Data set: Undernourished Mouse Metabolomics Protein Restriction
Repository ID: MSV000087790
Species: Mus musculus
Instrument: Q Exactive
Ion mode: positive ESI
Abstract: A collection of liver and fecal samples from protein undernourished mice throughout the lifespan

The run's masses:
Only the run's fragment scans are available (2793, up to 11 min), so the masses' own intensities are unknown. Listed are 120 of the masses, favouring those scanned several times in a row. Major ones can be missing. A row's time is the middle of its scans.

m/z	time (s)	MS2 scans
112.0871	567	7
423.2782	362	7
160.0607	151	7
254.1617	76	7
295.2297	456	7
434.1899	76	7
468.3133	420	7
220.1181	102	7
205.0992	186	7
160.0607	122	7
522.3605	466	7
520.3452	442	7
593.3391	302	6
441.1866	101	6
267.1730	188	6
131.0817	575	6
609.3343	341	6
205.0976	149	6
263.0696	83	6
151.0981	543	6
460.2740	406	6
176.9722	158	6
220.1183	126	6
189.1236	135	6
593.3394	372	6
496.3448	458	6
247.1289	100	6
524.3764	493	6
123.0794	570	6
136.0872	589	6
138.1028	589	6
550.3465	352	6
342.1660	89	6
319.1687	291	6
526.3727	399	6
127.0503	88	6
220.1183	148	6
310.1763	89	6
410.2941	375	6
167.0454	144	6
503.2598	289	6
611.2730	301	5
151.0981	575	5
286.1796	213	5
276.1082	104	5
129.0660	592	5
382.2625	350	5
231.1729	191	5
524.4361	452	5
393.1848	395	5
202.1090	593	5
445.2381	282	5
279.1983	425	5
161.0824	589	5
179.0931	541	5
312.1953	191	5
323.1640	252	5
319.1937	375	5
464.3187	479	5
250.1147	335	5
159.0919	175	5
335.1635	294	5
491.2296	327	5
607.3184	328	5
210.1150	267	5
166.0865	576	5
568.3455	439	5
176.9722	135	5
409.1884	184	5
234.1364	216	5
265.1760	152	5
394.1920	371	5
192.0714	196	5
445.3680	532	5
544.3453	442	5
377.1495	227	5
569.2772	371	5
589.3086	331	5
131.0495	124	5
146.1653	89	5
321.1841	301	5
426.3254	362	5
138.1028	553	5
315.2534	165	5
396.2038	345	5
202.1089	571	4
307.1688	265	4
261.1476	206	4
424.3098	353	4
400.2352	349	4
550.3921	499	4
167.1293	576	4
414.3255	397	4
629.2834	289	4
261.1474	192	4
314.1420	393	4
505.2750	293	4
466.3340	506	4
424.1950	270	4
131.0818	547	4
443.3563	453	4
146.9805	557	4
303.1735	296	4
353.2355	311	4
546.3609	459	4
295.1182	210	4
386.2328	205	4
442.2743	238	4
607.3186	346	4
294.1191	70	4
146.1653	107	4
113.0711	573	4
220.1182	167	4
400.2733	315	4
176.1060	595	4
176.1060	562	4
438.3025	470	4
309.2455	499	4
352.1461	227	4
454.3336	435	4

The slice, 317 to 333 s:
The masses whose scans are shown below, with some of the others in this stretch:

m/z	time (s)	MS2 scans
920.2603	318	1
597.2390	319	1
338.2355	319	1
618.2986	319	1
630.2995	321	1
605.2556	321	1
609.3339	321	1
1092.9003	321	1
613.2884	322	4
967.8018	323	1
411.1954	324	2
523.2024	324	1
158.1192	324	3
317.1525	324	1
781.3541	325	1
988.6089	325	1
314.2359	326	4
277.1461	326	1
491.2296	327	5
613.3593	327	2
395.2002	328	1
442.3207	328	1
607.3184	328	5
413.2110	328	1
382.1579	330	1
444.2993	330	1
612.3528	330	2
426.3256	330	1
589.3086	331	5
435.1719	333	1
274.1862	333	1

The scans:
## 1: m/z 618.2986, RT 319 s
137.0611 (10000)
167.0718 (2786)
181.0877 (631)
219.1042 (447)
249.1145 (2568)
Tentative formulas, best first: C25H48NO16+, score 0.10; C32H44NO11+, score 0.09. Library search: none.

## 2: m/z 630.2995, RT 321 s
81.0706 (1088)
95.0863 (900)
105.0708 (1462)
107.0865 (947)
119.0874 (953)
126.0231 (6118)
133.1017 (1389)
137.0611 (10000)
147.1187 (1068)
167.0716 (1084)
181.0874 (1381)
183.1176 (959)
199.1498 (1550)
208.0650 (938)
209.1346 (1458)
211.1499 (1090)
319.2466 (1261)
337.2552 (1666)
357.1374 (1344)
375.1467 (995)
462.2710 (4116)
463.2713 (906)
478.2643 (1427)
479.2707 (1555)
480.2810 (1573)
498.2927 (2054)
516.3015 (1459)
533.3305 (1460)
Low-mass fragments fit 147.1187 C11H15+, 119.0874 C9H11+, 107.0865 C8H11+, 105.0708 C8H9+, 95.0863 C7H11+, 81.0706 C6H9+. Formula: undetermined. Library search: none.

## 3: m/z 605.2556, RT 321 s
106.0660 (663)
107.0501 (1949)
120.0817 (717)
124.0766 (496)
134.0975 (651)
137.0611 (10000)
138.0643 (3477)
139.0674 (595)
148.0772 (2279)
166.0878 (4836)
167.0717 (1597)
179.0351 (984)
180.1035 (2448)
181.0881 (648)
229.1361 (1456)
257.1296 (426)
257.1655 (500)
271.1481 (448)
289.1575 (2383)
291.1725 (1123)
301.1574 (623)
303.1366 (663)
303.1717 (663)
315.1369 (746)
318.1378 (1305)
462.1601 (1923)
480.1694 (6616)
Tentative composition C33H37N2O9+. (p = 0.56).
Assigned peaks:
106.0660 C7H8N+
107.0501 C7H7O+
120.0817 C8H10N+
124.0766 C7H10NO+
134.0975 C9H12N+
137.0611 C8H9O2+
148.0772 C9H10NO+
166.0878 C9H12NO2+
167.0717 C9H11O3+
179.0351 C9H7O4+
180.1035 C10H14NO2+
181.0881 C10H13O3+
229.1361 C14H17N2O+
257.1296 C15H17N2O2+
257.1655 C16H21N2O+
271.1481 C16H19N2O2+
289.1575 C16H21N2O3+
291.1725 C16H23N2O3+
301.1574 C17H21N2O3+
303.1366 C16H19N2O4+
303.1717 C17H23N2O3+
315.1369 C17H19N2O4+
318.1378 C17H20NO5+
462.1601 C26H24NO7+
480.1694 C26H26NO8+
Chance of each structure for C33H36N2O9 [M+H]+:
40% COc1ccc(CN(CC(=O)O)C(=O)C(CC(=O)OC(C)(C)C)NC(=O)OCC2c3ccccc3-c3ccccc32)c(O)c1
60% other

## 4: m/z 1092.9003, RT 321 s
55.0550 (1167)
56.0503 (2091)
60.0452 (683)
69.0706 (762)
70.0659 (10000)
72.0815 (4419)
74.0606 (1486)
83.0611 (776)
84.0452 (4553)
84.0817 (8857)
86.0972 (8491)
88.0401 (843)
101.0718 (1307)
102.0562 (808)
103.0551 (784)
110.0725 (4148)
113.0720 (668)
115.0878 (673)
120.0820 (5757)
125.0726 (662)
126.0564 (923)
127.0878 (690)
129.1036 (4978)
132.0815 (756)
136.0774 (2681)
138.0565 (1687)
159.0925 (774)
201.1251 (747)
Low-mass fragments fit 120.0820 C8H10N+, 115.0878 C5H11N2O+, 113.0720 C5H9N2O+, 103.0551 C8H7+, 102.0562 C4H8NO2+, 101.0718 C4H9N2O+, 88.0401 C3H6NO2+, 86.0972 C5H12N+, 84.0817 C5H10N+, 84.0452 C4H6NO+, 83.0611 C4H7N2+, 74.0606 C3H8NO+, 72.0815 C4H10N+, 70.0659 C4H8N+, 69.0706 C5H9+, 60.0452 C2H6NO+, 56.0503 C3H6N+, 55.0550 C4H7+. Often a marker: 120.0820 (phenylalanine immonium), 86.0972 (leucine or isoleucine immonium), 84.0817 (lysine or pipecolate immonium); isomers are possible. Formula: undetermined. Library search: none.

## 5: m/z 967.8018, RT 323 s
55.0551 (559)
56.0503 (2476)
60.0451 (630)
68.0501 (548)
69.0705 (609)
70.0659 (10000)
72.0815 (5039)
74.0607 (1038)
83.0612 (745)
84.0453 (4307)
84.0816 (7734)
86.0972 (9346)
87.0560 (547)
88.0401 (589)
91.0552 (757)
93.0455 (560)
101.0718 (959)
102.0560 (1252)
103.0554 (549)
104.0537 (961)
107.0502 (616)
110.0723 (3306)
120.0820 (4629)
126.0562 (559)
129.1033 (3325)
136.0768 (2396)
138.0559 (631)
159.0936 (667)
Low-mass fragments fit 120.0820 C8H10N+, 103.0554 C8H7+, 102.0560 C4H8NO2+, 101.0718 C4H9N2O+, 91.0552 C7H7+, 88.0401 C3H6NO2+, 87.0560 C3H7N2O+, 86.0972 C5H12N+, 84.0816 C5H10N+, 84.0453 C4H6NO+, 83.0612 C4H7N2+, 74.0607 C3H8NO+, 72.0815 C4H10N+, 70.0659 C4H8N+, 69.0705 C5H9+, 68.0501 C4H6N+, 60.0451 C2H6NO+, 56.0503 C3H6N+, 55.0551 C4H7+. Often a marker: 120.0820 (phenylalanine immonium), 86.0972 (leucine or isoleucine immonium), 84.0816 (lysine or pipecolate immonium); isomers are possible. Formula: undetermined. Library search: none.

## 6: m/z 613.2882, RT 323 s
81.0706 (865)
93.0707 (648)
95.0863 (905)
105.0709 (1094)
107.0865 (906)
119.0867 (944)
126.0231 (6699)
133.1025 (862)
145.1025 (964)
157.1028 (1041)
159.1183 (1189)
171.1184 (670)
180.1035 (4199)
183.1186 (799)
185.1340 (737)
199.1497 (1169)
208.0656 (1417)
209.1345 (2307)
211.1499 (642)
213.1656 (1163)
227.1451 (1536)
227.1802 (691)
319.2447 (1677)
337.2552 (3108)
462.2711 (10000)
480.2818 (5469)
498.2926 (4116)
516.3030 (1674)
[M+NH4]+ of C26H45NO10S2; a weak lead is 3-Sulfocholyltaurine, CC(CCC(=O)NCCS(=O)(=O)O)C1CCC2C3C(O)CC4CC(OS(=O)(=O)O)CCC4(C)C3CC(O)C12C or something close to it. (p = 0.52).
Assigned peaks:
81.0706 C6H9+
93.0707 C7H9+
95.0863 C7H11+
105.0709 C8H9+
107.0865 C8H11+
119.0867 C9H11+
126.0231 C2H8NO3S+
133.1025 C10H13+
145.1025 C11H13+
157.1028 C12H13+
159.1183 C12H15+
171.1184 C13H15+
180.1035 C10H14NO2+
183.1186 C14H15+
185.1340 C14H17+
199.1497 C15H19+
208.0656 C7H14NO4S+
211.1499 C16H19+
213.1656 C16H21+
227.1451 C16H19O+
227.1802 C17H23+
498.2926 C23H48NO6S2+
516.3030 C26H46NO7S+ loss of H3NO3S
Chance of each structure for C26H45NO10S2 [M+NH4]+:
26% 3-Sulfocholyltaurine, CC(CCC(=O)NCCS(=O)(=O)O)C1CCC2C3C(O)CC4CC(OS(=O)(=O)O)CCC4(C)C3CC(O)C12C
16% CC(CCC(=O)NCCS(=O)(=O)O)C1CCC2C3C(OS(=O)(=O)O)CC4CC(O)CCC4(C)C3CC(O)C12C
58% other

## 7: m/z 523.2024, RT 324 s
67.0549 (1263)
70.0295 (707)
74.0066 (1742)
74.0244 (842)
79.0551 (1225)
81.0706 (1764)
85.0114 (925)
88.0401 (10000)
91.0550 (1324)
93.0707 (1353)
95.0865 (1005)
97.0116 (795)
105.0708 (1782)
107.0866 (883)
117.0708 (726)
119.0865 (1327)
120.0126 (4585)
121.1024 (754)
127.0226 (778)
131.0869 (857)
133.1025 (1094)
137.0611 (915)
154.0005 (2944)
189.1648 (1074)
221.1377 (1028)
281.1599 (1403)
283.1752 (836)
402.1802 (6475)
Low-mass fragments fit 133.1025 C10H13+, 131.0869 C10H11+, 121.1024 C9H13+, 119.0865 C9H11+, 117.0708 C9H9+, 107.0866 C8H11+, 105.0708 C8H9+, 95.0865 C7H11+, 93.0707 C7H9+, 91.0550 C7H7+, 88.0401 C3H6NO2+, 81.0706 C6H9+, 79.0551 C6H7+, 74.0244 C2H4NO2+, 70.0295 C3H4NO+, 67.0549 C5H7+. Formula: undetermined. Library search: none.

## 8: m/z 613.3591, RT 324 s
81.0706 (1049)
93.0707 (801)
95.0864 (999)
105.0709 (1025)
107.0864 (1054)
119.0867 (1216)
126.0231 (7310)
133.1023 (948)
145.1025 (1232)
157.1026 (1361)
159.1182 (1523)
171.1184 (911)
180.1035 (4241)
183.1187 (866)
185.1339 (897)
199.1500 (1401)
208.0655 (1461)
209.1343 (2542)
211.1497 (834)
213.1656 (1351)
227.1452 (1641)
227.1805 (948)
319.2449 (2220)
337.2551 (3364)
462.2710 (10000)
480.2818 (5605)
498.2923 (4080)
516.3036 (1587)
Low-mass fragments fit 171.1184 C13H15+, 159.1182 C12H15+, 157.1026 C12H13+, 145.1025 C11H13+, 133.1023 C10H13+, 119.0867 C9H11+, 107.0864 C8H11+, 105.0709 C8H9+, 95.0864 C7H11+, 93.0707 C7H9+, 81.0706 C6H9+. Formula: undetermined. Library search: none.

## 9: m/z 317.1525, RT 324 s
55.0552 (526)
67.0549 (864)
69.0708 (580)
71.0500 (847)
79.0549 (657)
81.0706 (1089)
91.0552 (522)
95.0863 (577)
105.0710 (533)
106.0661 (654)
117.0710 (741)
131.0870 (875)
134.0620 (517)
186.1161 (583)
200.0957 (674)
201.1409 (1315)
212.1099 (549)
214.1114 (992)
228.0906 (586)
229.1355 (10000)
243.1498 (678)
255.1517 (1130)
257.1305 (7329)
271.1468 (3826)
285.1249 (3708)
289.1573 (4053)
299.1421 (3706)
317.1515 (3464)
Likely formula C17H20N2O4 ([M+H]+, ion C17H21N2O4+). (p = 0.81). Class: Tetrapyrroles and derivatives.
Assigned peaks:
55.0552 C4H7+
67.0549 C5H7+
69.0708 C5H9+
71.0500 C4H7O+
79.0549 C6H7+
81.0706 C6H9+
91.0552 C7H7+
95.0863 C7H11+
105.0710 C8H9+
106.0661 C7H8N+
117.0710 C9H9+
131.0870 C10H11+
134.0620 C8H8NO+
201.1409 C13H17N2+
212.1099 C14H14NO+
229.1355 C14H17N2O+ loss of C3H4O3
243.1498 C15H19N2O+ loss of C2H2O3
255.1517 C16H19N2O+ loss of CH2O3
257.1305 C15H17N2O2+ loss of C2H4O2
271.1468 C16H19N2O2+ loss of CH2O2
285.1249 C16H17N2O3+ loss of CH4O
289.1573 C16H21N2O3+ loss of CO
299.1421 C17H19N2O3+ loss of H2O
317.1515 C17H21N2O4+ precursor
Chance of each structure for C17H20N2O4 [M+H]+:
11% CCC1=C(C)C(=O)NC1=Cc1[nH]c(C=O)c(CCC(=O)O)c1C (in silico)
5% CCC1=C(C)C(=Cc2[nH]c(C=O)c(CCC(=O)O)c2C)NC1=O (in silico)
84% other

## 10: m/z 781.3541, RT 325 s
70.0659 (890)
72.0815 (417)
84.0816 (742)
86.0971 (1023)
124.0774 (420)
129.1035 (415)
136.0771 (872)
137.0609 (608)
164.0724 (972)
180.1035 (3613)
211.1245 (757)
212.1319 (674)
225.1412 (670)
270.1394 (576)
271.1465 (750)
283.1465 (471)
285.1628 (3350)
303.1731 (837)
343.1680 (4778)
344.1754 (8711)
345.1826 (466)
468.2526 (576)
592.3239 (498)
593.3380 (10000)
Low-mass fragments fit 86.0971 C5H12N+, 84.0816 C5H10N+, 70.0659 C4H8N+. Formula: undetermined. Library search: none.

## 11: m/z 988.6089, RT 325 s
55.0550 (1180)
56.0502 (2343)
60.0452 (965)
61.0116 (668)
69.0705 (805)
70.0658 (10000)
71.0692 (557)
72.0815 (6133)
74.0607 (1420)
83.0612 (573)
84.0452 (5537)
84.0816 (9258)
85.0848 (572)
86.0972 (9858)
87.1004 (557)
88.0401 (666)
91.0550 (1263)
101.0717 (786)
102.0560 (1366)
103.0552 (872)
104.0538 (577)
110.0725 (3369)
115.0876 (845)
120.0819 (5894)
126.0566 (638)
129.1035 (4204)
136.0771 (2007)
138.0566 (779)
Tentative composition C50H90N3O12S2+. This ion alone may not settle the call. (p = 0.72).
Assigned peaks:
55.0550 C4H7+
56.0502 C3H6N+
60.0452 C2H6NO+
61.0116 C2H5S+
69.0705 C5H9+
70.0658 C4H8N+
72.0815 C4H10N+
74.0607 C3H8NO+
83.0612 C4H7N2+
84.0452 C4H6NO+
84.0816 C5H10N+
86.0972 C5H12N+
88.0401 C3H6NO2+
91.0550 C7H7+
101.0717 C4H9N2O+
102.0560 C4H8NO2+
103.0552 C8H7+
104.0538 C4H10NS+
110.0725 C5H8N3+
115.0876 C5H11N2O+
120.0819 C8H10N+
126.0566 C6H8NO2+
129.1035 C6H13N2O+
136.0771 C8H10NO+
138.0566 C7H8NO2+

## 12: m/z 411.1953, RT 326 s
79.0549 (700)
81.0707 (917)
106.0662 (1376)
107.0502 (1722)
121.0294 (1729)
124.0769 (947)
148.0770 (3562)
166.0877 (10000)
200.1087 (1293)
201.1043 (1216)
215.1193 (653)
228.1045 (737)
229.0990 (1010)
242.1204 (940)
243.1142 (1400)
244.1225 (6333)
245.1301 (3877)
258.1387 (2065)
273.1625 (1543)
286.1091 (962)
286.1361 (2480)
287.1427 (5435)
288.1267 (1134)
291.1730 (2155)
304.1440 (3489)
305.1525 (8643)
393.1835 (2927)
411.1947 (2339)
Tentative composition C23H27N2O5+. (p = 0.85).
Assigned peaks:
79.0549 C6H7+
81.0707 C6H9+
106.0662 C7H8N+
107.0502 C7H7O+
121.0294 C7H5O2+
124.0769 C7H10NO+
148.0770 C9H10NO+
166.0877 C9H12NO2+
200.1087 C13H14NO+
201.1043 C12H13N2O+
215.1193 C13H15N2O+
228.1045 C14H14NO2+
229.0990 C13H13N2O2+
242.1204 C15H16NO2+
243.1142 C14H15N2O2+
245.1301 C14H17N2O2+
273.1625 C16H21N2O2+
286.1091 C16H16NO4+
287.1427 C16H19N2O3+
288.1267 C16H18NO4+
291.1730 C16H23N2O3+
305.1525 C16H21N2O4+
393.1835 C23H25N2O4+ loss of H2O
411.1947 C23H27N2O5+ precursor

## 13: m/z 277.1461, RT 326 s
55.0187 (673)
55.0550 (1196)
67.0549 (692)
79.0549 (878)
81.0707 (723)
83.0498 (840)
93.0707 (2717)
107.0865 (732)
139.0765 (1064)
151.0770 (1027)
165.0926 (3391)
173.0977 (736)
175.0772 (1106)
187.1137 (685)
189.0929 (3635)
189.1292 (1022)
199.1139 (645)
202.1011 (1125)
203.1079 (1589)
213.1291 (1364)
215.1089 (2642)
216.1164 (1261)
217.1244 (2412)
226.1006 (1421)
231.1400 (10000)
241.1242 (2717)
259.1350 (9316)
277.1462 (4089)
The ion is C16H21O4+. (p = 0.99).
Assigned peaks:
55.0187 C3H3O+
55.0550 C4H7+
67.0549 C5H7+
79.0549 C6H7+
81.0707 C6H9+
83.0498 C5H7O+
93.0707 C7H9+
107.0865 C8H11+
139.0765 C8H11O2+
151.0770 C9H11O2+
165.0926 C10H13O2+
173.0977 C12H13O+
175.0772 C11H11O2+
187.1137 C13H15O+ loss of C3H6O3
189.0929 C12H13O2+ loss of C4H8O2
189.1292 C13H17O+ loss of C3H4O3
199.1139 C14H15O+ loss of C2H6O3
203.1079 C13H15O2+ loss of C3H6O2
213.1291 C15H17O+ loss of CH2O2 + H2O
215.1089 C14H15O2+ loss of C2H6O2
217.1244 C14H17O2+ loss of C2H4O2
231.1400 C15H19O2+ loss of CH2O2
241.1242 C16H17O2+ loss of 2 H2O
259.1350 C16H19O3+ loss of H2O
277.1462 C16H21O4+ precursor
Chance of each structure:
11% CC1=C(C)C(=O)C(CCC2(C)CCC(=O)O2)=C(C)C1=O as [M+H]+
7% CC(=CCC1=C(C)C(=O)C(C)=C(C)C1=O)CCC(=O)O as [M+H]+
6% Tocopheronic acid, CC1=C(C)C(=O)C(CCC(C)(O)CCC(=O)O)=C(C)C1=O as [M+H-H2O]+
76% other

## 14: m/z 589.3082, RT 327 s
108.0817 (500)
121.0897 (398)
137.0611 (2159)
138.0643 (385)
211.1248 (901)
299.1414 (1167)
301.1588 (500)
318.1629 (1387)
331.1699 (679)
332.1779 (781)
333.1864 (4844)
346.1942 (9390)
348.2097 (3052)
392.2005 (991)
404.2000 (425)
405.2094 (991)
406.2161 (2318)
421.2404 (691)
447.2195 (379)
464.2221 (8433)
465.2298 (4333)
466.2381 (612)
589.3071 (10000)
Likely formula C33H40N4O6 ([M+H]+, ion C33H41N4O6+). (p = 0.85).
Assigned peaks:
108.0817 C7H10N+
137.0611 C8H9O2+
211.1248 C14H15N2+
299.1414 C17H19N2O3+
318.1629 C20H20N3O+
332.1779 C21H22N3O+
346.1942 C22H24N3O+
348.2097 C22H26N3O+
392.2005 C23H26N3O3+
404.2000 C24H26N3O3+
405.2094 C26H29O4+
406.2161 C24H28N3O3+
447.2195 C28H31O5+
465.2298 C28H33O6+
589.3071 C33H41N4O6+ precursor
Chance of each structure for C33H40N4O6 [M+H]+:
10% CC=C1C(=CC2=NC(=Cc3[nH]c(CC4NC(=O)C(CC)=C4C)c(C)c3CCC(=O)O)C(CCC(=O)O)=C2C)NC(=O)C1C (in silico)
90% other

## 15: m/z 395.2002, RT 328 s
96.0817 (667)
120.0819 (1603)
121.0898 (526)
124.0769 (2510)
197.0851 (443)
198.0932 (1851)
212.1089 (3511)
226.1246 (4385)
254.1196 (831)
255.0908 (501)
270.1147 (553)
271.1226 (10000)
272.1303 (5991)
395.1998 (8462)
Likely formula C23H26N2O4 ([M+H]+, ion C23H27N2O4+). This scan alone may not settle the call. (p = 0.74).
Assigned peaks:
96.0817 C6H10N+
120.0819 C8H10N+
124.0769 C7H10NO+
198.0932 C13H12NO+
212.1089 C14H14NO+
226.1246 C15H16NO+
254.1196 C16H16NO2+
270.1147 C16H16NO3+
272.1303 C16H18NO3+
395.1998 C23H27N2O4+ precursor

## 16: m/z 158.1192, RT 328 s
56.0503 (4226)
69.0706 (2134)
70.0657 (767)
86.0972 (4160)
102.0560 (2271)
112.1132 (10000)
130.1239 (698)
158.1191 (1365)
Likely formula C8H15NO2 ([M+H]+, ion C8H16NO2+). (p = 0.86).
Assigned peaks:
56.0503 C3H6N+
69.0706 C5H9+ loss of C3H7NO2
70.0657 C4H8N+ loss of C4H8O2
86.0972 C5H12N+ loss of C3H4O2
102.0560 C4H8NO2+ loss of C4H8
112.1132 C7H14N+ loss of CH2O2
130.1239 C7H16NO+ loss of CO
158.1191 C8H16NO2+ precursor
Chance of each structure for C8H15NO2 [M+H]+:
13% 2-(ethenylamino)-4-methylpentanoic acid, C=CNC(CC(C)C)C(=O)O
4% 2-methyl-4-(2-methylpropyl)-1,3-oxazolidin-5-one, CC(C)CC1NC(C)OC1=O
83% other

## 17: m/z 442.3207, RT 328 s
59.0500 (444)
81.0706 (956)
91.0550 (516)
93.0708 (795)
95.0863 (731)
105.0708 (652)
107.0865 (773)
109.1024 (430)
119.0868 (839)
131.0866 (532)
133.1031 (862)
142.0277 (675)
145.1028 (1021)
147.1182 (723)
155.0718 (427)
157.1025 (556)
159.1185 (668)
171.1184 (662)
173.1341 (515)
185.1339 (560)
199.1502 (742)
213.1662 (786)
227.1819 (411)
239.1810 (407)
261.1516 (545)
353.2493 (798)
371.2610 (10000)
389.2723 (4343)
[M+NH4]+ of C24H40O6; a weak lead is alpha-Phocaecholic acid, CC(CC(O)C(=O)O)C1CCC2C3C(O)CC4CC(O)CCC4(C)C3CC(O)C12C or something close to it. (p = 0.52).
Assigned peaks:
59.0500 C3H7O+
81.0706 C6H9+
91.0550 C7H7+
93.0708 C7H9+
95.0863 C7H11+
105.0708 C8H9+
107.0865 C8H11+
109.1024 C8H13+
119.0868 C9H11+
131.0866 C10H11+
133.1031 C10H13+
145.1028 C11H13+
147.1182 C11H15+
155.0718 C8H11O3+
157.1025 C12H13+
159.1185 C12H15+
171.1184 C13H15+
173.1341 C13H17+
185.1339 C14H17+
199.1502 C15H19+
213.1662 C16H21+
227.1819 C17H23+
239.1810 C18H23+
353.2493 C24H33O2+
371.2610 C24H35O3+
389.2723 C24H37O4+ loss of 2 H2O + NH3
Chance of each structure for C24H40O6 [M+NH4]+:
30% alpha-Phocaecholic acid, CC(CC(O)C(=O)O)C1CCC2C3C(O)CC4CC(O)CCC4(C)C3CC(O)C12C
11% CC(CC(O)C(=O)O)C1CC(O)C2C3C(O)CC4CC(O)CCC4(C)C3CCC12C
8% 1b,3a,7b-Trihydroxy-5b-cholanoic acid, CC12CCC3C(C(O)CC4CC(O)CC(O)C43C)C1CCC2C(O)CCCC(=O)O
4% CC(CCC(=O)O)C1CCC2C3C(O)CC4CC(O)CCC4(CO)C3CC(O)C12C
3% CC(CCC(=O)O)C1(O)CCC2C3C(O)CC4CC(O)CCC4(C)C3CC(O)C21C
44% other

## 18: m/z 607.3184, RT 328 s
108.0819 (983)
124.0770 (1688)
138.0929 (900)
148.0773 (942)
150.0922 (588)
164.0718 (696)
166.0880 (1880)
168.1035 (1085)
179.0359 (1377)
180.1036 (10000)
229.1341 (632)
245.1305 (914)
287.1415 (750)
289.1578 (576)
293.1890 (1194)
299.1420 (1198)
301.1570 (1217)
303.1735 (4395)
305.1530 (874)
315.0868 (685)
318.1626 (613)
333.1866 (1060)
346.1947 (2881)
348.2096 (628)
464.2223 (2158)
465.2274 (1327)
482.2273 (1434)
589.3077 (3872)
Likely formula C33H42N4O7 ([M+H]+, ion C33H43N4O7+). (p = 0.97).
Assigned peaks:
108.0819 C7H10N+
124.0770 C7H10NO+
138.0929 C8H12NO+
148.0773 C9H10NO+
150.0922 C9H12NO+
164.0718 C9H10NO2+
166.0880 C9H12NO2+
168.1035 C9H14NO2+
180.1036 C10H14NO2+
229.1341 C14H17N2O+
245.1305 C14H17N2O2+
287.1415 C16H19N2O3+
289.1578 C16H21N2O3+
293.1890 C16H25N2O3+
299.1420 C17H19N2O3+
301.1570 C17H21N2O3+
303.1735 C17H23N2O3+
305.1530 C16H21N2O4+
315.0868 C17H15O6+
318.1626 C20H20N3O+
346.1947 C22H24N3O+
348.2096 C22H26N3O+
465.2274 C28H33O6+
589.3077 C33H41N4O6+ loss of H2O

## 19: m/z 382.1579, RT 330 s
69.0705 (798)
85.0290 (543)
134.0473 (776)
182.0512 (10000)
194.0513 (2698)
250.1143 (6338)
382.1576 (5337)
Likely CSc1nc(NCC=C(C)C)c2ncn(C3OC(CO)C(O)C3O)c2n1 (C16H23N5O4S, [M+H]+). (p = 0.78).
Assigned peaks:
69.0705 C5H9+ (*CC=C(C)C)
85.0290 C4H5O2+
250.1143 C11H16N5S+ (*n1cnc2c(NCC=C(C)C)nc(SC)nc21)
382.1576 C16H24N5O4S+ precursor
Chance of each structure for C16H23N5O4S [M+H]+:
78% CSc1nc(NCC=C(C)C)c2ncn(C3OC(CO)C(O)C3O)c2n1
22% other

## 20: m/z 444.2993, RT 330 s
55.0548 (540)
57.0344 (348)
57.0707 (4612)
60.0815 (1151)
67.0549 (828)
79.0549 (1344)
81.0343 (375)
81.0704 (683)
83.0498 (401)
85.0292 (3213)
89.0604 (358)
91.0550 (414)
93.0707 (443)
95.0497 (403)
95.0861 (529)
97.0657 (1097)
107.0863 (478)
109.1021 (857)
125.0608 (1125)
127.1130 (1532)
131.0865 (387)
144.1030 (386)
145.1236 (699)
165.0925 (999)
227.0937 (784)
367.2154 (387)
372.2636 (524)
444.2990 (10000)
Likely formula C23H41NO7 ([M+H]+, ion C23H42NO7+). (p = 0.75).
Assigned peaks:
55.0548 C4H7+
57.0344 C3H5O+
57.0707 C4H9+
60.0815 C3H10N+
67.0549 C5H7+
79.0549 C6H7+
81.0343 C5H5O+
81.0704 C6H9+
83.0498 C5H7O+
85.0292 C4H5O2+
89.0604 C4H9O2+
91.0550 C7H7+
93.0707 C7H9+
95.0497 C6H7O+
95.0861 C7H11+
97.0657 C6H9O+
107.0863 C8H11+
109.1021 C8H13+
125.0608 C7H9O2+
127.1130 C8H15O+
131.0865 C10H11+
144.1030 C7H14NO2+
145.1236 C8H17O2+
165.0925 C10H13O2+
227.0937 C11H15O5+
367.2154 C20H31O6+
444.2990 C23H42NO7+ precursor

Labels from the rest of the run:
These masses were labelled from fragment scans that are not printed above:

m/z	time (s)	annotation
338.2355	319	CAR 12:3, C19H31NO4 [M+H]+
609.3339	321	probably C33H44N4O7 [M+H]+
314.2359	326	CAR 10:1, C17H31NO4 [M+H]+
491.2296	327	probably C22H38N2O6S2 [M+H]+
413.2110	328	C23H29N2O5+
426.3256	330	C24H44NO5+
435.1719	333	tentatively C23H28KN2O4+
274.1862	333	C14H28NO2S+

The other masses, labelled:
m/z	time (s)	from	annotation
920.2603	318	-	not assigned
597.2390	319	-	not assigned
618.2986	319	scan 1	not assigned
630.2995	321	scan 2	not assigned
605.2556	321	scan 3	tentatively C33H37N2O9+
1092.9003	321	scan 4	not assigned
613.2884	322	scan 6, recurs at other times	tentatively 3-Sulfocholyltaurine or an isomer, C26H45NO10S2 [M+NH4]+ (perhaps background, or a peak's tail)
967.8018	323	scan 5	not assigned
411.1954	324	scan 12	tentatively C23H27N2O5+
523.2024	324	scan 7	not assigned
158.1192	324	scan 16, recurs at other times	probably C8H15NO2 [M+H]+ (perhaps background, or a peak's tail)
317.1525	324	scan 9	probably C17H20N2O4 [M+H]+
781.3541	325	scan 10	not assigned
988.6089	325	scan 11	tentatively C50H90N3O12S2+
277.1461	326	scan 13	C16H21O4+
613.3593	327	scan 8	not assigned
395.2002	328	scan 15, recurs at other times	probably C23H26N2O4 [M+H]+ (perhaps background, or a peak's tail)
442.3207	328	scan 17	tentatively alpha-Phocaecholic acid or an isomer, C24H40O6 [M+NH4]+
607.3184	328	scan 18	probably C33H42N4O7 [M+H]+
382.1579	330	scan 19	likely CSc1nc(NCC=C(C)C)c2ncn(C3OC(CO)C(O)C3O)c2n1, C16H23N5O4S [M+H]+
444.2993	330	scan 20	probably C23H41NO7 [M+H]+
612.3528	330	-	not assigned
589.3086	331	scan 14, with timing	probably [M+H-H2O]+ of the molecule that gives 607.3184 (C33H42N4O7)

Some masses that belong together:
- At 328 s, 2 masses probably come from one molecule, C33H42N4O7: 607.3184 [M+H]+ and 589.3086 [M+H-H2O]+.